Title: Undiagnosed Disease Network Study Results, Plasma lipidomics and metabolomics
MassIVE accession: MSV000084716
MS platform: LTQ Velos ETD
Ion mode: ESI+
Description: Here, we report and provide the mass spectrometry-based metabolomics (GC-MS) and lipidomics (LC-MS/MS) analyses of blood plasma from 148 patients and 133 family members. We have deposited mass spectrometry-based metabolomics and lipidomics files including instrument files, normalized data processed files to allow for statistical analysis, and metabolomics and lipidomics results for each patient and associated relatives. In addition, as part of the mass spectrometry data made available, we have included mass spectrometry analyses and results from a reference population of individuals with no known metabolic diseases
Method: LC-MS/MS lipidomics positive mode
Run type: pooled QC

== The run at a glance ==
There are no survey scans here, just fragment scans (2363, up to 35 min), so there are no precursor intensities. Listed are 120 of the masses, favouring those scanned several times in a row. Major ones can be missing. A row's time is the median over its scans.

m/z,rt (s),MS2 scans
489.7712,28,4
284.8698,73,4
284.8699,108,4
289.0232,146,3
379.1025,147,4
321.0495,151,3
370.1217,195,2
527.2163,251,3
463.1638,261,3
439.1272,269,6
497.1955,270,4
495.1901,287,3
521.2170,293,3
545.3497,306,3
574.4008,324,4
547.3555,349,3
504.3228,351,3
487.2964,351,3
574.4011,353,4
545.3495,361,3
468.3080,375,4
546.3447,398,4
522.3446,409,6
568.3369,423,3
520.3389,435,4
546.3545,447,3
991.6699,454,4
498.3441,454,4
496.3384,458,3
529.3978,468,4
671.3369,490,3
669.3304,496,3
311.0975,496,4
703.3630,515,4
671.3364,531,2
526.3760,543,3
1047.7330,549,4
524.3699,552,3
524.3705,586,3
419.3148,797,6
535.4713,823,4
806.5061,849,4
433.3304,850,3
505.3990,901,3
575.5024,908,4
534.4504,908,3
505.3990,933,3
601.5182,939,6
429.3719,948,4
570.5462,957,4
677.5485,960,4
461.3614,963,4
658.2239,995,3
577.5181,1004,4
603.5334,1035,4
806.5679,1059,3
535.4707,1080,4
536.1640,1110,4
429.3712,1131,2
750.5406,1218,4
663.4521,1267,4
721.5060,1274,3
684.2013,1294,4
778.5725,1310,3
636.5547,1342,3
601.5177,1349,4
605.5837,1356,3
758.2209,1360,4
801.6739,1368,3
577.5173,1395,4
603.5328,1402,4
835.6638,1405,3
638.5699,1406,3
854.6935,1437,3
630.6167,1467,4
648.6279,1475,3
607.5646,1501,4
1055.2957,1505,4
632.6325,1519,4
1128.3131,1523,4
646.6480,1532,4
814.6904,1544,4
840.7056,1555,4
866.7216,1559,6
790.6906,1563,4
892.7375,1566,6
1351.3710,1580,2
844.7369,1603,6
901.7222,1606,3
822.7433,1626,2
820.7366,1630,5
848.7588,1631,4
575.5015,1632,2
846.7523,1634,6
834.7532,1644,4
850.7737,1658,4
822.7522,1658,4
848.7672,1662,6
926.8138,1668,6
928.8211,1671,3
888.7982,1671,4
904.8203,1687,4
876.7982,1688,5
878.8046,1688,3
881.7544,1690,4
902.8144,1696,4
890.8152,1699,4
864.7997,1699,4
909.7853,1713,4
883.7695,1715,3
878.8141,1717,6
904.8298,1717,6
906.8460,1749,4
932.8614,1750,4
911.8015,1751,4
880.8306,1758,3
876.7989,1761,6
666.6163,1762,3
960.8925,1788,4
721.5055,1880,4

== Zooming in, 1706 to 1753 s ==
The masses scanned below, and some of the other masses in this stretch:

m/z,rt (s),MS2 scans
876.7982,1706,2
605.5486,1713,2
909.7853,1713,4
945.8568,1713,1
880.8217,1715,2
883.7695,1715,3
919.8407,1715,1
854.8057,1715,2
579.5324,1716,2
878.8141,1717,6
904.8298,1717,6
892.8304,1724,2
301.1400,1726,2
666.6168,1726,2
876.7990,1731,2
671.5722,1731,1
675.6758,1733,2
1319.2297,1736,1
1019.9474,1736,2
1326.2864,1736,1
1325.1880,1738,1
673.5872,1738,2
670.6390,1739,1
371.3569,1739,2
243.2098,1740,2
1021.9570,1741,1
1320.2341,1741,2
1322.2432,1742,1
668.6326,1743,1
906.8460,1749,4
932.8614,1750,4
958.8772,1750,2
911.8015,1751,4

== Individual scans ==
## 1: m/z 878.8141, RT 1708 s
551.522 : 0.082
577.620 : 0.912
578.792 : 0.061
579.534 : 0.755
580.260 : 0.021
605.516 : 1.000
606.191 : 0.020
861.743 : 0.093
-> Tentative composition C55H108NO6+.

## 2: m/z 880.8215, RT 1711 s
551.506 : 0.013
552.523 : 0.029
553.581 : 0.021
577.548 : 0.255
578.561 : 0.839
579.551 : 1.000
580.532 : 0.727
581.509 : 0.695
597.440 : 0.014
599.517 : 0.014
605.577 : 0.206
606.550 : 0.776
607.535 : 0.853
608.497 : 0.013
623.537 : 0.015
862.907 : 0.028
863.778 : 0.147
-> Tentative composition C55H108NO6+. What was isolated is the M+2 isotope of that ion.

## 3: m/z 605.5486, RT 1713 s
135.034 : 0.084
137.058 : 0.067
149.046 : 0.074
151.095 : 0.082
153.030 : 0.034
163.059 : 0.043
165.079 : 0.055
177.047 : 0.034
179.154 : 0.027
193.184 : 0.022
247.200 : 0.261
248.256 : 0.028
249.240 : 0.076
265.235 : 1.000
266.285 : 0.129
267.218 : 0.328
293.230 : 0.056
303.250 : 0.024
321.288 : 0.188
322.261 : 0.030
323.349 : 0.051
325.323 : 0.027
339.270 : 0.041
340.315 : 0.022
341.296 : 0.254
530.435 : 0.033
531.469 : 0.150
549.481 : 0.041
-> Composition C39H73O4+; not identified further. This scan alone may not settle the call. Much of the strong signal is not assigned to this ion.

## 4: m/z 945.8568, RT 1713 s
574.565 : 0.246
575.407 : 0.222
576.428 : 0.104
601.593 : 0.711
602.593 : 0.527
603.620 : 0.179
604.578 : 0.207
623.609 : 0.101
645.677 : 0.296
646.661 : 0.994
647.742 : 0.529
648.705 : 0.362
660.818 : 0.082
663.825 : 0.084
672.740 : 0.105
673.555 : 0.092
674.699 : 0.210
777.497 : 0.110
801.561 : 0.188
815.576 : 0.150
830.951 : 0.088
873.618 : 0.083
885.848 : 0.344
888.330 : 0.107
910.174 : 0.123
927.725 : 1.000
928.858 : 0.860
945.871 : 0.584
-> Tentative composition C59H113N2O6+. This ion alone may not settle the call. Estimated probability 0.83.
Peaks:
601.593 C41H77O2+
603.620 C40H79N2O+
623.609 C39H79N2O3+
647.742 C46H95+
672.740 C47H94N+
885.848 C58H111NO4+•
928.858 C59H112N2O5+•

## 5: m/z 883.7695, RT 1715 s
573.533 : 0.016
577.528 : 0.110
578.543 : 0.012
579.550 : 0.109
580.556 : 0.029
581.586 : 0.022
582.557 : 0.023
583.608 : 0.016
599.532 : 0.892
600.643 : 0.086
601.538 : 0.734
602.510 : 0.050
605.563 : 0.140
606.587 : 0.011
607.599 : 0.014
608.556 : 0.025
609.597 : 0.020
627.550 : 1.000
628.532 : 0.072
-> Composition C55H104NaO6+; not identified further. This scan alone may not settle the call.

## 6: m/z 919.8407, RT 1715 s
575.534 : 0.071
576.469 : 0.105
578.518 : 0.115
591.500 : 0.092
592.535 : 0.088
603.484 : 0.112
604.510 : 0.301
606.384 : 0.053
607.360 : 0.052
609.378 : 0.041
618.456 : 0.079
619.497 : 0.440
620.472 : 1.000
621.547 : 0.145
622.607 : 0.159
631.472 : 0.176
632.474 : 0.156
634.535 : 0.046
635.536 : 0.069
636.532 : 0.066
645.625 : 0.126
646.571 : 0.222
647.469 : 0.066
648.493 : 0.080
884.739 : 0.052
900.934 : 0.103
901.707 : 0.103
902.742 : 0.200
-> Tentative composition C57H111N2O6+. This ion alone may not settle the call. Much of the strong signal is not assigned to this ion.

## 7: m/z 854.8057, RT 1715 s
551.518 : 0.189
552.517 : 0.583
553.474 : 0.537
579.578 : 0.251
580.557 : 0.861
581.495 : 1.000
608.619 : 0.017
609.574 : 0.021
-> Tentative composition C53H106NO6+. What was isolated is the M+2 isotope of that ion.

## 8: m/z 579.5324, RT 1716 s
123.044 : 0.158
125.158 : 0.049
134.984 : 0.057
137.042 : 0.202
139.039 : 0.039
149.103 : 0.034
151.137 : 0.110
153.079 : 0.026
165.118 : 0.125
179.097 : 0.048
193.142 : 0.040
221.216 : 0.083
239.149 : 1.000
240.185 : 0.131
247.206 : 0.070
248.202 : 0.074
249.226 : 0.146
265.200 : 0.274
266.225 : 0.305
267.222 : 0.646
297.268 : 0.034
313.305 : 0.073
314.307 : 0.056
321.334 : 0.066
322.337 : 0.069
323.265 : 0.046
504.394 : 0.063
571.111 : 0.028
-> Composition C37H71O4+; not identified further. This scan alone may not settle the call.

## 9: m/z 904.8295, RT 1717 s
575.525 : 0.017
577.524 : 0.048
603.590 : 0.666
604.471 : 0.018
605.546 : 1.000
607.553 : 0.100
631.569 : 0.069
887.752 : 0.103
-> Composition C57H110NO6+; not identified further. This scan alone may not settle the call.

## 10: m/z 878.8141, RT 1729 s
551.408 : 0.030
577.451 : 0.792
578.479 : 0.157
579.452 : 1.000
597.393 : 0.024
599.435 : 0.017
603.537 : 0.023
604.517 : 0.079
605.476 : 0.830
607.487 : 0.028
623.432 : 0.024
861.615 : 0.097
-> Tentative composition C55H108NO6+. This scan alone may not settle the call. Much of the strong signal is not assigned to this ion.

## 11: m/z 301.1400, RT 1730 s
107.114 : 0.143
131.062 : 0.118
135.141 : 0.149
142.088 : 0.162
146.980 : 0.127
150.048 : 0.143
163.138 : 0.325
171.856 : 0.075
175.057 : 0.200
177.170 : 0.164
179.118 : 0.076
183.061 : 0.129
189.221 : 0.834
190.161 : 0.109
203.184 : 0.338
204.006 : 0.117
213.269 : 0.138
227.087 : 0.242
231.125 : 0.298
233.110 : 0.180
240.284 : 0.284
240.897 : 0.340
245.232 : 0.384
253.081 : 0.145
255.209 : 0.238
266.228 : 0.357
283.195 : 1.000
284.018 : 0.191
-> Tentative composition C16H22NaO4+. This scan alone may not settle the call.

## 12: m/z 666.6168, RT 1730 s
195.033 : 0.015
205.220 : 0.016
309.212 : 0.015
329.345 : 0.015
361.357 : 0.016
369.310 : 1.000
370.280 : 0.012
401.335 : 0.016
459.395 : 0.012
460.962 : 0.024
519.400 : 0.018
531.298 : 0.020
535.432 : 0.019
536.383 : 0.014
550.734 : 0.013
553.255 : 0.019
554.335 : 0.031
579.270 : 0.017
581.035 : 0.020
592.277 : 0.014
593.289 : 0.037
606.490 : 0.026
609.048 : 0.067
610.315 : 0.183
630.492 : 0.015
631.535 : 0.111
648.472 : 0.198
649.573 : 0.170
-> Tentative composition C45H80NO2+. This scan alone may not settle the call. Much of the strong signal is not assigned to this ion.

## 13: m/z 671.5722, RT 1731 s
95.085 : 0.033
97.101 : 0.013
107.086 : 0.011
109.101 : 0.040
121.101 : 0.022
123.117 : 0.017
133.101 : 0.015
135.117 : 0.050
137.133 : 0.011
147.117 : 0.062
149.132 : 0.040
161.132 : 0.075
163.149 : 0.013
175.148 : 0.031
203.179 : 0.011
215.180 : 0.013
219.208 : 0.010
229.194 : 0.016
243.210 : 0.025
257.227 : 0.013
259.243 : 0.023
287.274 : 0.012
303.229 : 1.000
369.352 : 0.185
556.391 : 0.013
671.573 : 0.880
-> Tentatively the lipid CE 18:2 (C45H76O2, [M+Na]+). Estimated probability 0.58.
Peaks:
135.117 C10H15+
147.117 C11H15+
149.132 C11H17+
161.132 C12H17+
303.229 C18H32NaO2+
369.352 C27H45+
671.573 C45H76NaO2+ precursor

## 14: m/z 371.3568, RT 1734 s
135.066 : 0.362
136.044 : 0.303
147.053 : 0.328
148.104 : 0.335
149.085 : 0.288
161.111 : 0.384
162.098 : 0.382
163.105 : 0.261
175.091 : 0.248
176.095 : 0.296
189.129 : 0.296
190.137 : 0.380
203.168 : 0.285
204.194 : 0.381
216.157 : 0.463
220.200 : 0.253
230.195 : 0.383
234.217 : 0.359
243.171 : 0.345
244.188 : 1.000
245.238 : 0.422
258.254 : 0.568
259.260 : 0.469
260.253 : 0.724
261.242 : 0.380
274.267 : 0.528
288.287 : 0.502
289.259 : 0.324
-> Tentative composition C27H45+. What was isolated is the M+2 isotope of that ion.

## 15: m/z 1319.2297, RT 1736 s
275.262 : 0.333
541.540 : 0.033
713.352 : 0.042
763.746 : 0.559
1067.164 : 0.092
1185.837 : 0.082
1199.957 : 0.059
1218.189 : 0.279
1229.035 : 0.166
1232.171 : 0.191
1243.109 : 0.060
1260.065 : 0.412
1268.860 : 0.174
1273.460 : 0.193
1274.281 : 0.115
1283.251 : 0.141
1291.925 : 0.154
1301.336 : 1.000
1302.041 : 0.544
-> Composition C90H160NO4+; not identified further. This ion alone may not settle the call. Much of the strong signal is not assigned to this ion.

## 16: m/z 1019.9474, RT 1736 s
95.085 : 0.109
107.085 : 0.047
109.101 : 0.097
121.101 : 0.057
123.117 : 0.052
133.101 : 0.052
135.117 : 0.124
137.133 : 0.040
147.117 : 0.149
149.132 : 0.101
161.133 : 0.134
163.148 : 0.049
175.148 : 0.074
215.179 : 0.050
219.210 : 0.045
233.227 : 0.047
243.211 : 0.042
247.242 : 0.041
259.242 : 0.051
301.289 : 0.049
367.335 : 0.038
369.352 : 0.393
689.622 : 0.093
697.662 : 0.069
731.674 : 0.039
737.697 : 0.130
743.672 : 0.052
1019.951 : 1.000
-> C72H123O2+; most likely C72H122O2 as [M+H]+. No structure assigned. This scan alone may not settle the call. Estimated probability 0.70.
Peaks:
95.085 C7H11+
107.085 C8H11+
109.101 C8H13+
121.101 C9H13+
123.117 C9H15+
133.101 C10H13+
135.117 C10H15+
137.133 C10H17+
147.117 C11H15+
149.132 C11H17+
161.133 C12H17+
163.148 C12H19+
175.148 C13H19+
215.179 C16H23+
219.210 C16H27+
233.227 C17H29+
243.211 C18H27+
247.242 C18H31+
259.242 C19H31+
301.289 C22H37+
367.335 C27H43+
369.352 C27H45+
689.622 C48H81O2+
697.662 C51H85+
737.697 C54H89+
743.672 C52H87O2+
1019.951 C72H123O2+ precursor
Candidates for C72H122O2 [M+H]+, with the chance of each:
CC(C)CCCC(C)C1CCC2C3CC=C4CC(CCCCCCCCC=CCCCCCCCC(=O)OC5CCC6(C)C(=CCC7C6CCC6(C)C(C(C)CCCC(C)C)CCC76)C5)CCC4(C)C3CCC12C 0.25
none of these 0.75

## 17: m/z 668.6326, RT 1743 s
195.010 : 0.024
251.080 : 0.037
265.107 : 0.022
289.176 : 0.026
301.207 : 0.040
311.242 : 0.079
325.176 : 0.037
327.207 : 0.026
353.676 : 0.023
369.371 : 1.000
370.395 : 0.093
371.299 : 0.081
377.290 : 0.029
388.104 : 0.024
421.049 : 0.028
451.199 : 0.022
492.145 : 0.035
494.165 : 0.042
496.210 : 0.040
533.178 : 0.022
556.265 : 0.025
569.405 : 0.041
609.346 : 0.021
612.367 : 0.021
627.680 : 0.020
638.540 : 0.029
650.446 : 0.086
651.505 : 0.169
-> Tentative composition C45H82NO2+.

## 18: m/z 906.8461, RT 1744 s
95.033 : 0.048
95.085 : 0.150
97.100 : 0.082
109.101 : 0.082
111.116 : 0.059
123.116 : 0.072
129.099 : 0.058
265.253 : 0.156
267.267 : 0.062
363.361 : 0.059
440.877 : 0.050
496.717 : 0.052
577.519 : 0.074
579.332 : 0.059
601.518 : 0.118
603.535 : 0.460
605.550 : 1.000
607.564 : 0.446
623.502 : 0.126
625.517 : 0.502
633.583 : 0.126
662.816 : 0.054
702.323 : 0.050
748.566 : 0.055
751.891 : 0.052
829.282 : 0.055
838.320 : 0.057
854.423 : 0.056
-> Level 3: TG 54:1 | C57H108O6 | [M+NH4]+.
Peaks:
95.033 C2H7O4+
95.085 C7H11+
97.100 C7H13+
109.101 C8H13+
123.116 C9H15+
265.253 C18H33O+
267.267 C18H35O+
363.361 C25H47O+
577.519 C37H69O4+
605.550 C39H73O4+
607.564 C39H75O4+
633.583 C41H77O4+

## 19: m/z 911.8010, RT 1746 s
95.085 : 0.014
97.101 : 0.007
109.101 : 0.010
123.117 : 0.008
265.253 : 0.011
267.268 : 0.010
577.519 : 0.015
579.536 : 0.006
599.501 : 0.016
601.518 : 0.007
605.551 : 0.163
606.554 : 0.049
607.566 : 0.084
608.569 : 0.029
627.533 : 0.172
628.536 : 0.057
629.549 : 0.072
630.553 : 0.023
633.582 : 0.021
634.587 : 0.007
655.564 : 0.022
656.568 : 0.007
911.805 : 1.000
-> Elutes with scan 18, and together they fit one molecule, C57H108O6, as [M+NH4]+ there and [M+Na]+ here. That would make the ion C57H108NaO6+.
Peaks:
95.085 C7H11+
97.101 C7H13+
109.101 C8H13+
123.117 C9H15+
265.253 C18H33O+
267.268 C18H35O+
577.519 C37H69O4+
599.501 C37H68NaO4+
605.551 C39H73O4+
607.566 C39H75O4+
627.533 C39H72NaO4+
633.582 C41H77O4+
655.564 C41H76NaO4+
911.805 C57H108NaO6+ precursor

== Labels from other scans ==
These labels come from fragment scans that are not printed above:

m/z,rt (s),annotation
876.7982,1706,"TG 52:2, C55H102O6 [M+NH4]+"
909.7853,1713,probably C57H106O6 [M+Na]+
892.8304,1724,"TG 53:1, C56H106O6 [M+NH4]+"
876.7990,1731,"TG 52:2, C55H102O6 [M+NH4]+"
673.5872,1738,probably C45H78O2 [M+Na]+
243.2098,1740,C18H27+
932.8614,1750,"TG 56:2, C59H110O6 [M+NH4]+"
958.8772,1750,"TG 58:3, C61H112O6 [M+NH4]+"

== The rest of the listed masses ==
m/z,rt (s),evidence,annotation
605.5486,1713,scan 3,probably C39H73O4+ (the spectrum may be mixed)
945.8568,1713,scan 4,tentatively C59H113N2O6+
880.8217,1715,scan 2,perhaps an isotope peak of C55H108NO6+
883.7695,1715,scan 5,probably C55H104NaO6+
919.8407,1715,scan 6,tentatively C57H111N2O6+ (the spectrum may be mixed)
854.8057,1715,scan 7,perhaps an isotope peak of C53H106NO6+
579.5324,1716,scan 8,probably C37H71O4+
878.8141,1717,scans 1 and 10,tentatively C55H108NO6+
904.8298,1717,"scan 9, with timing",probably [M+NH4]+ of the molecule that gives 909.7853 (C57H106O6)
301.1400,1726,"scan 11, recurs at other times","tentatively C16H22NaO4+ (perhaps background, or a peak's tail)"
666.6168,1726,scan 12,tentatively C45H80NO2+ (the spectrum may be mixed)
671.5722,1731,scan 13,"tentatively CE 18:2, C45H76O2 [M+Na]+"
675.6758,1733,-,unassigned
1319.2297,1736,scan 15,probably C90H160NO4+ (the spectrum may be mixed)
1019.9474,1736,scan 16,probably C72H122O2 [M+H]+
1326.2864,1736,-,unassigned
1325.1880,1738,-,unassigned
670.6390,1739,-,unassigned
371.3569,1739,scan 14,perhaps an isotope peak of C27H45+
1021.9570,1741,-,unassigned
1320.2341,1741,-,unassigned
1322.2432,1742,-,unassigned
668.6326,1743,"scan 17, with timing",probably [M+NH4]+ of the molecule that gives 673.5872 (C45H78O2)
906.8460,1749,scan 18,"TG 54:1, C57H108O6 [M+NH4]+"
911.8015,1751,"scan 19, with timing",probably [M+Na]+ of the molecule that gives 906.8460 (TG 54:1)

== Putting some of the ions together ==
- At 1713 s, 2 masses probably come from one molecule, C57H106O6: 909.7853 [M+Na]+ and 904.8298 [M+NH4]+.
- At 1738 s, 2 masses probably come from one molecule, C45H78O2: 673.5872 [M+Na]+ and 668.6326 [M+NH4]+.
- At 1749 s, 2 masses probably come from one molecule, TG 54:1 (C57H108O6): 906.8460 [M+NH4]+ and 911.8015 [M+Na]+.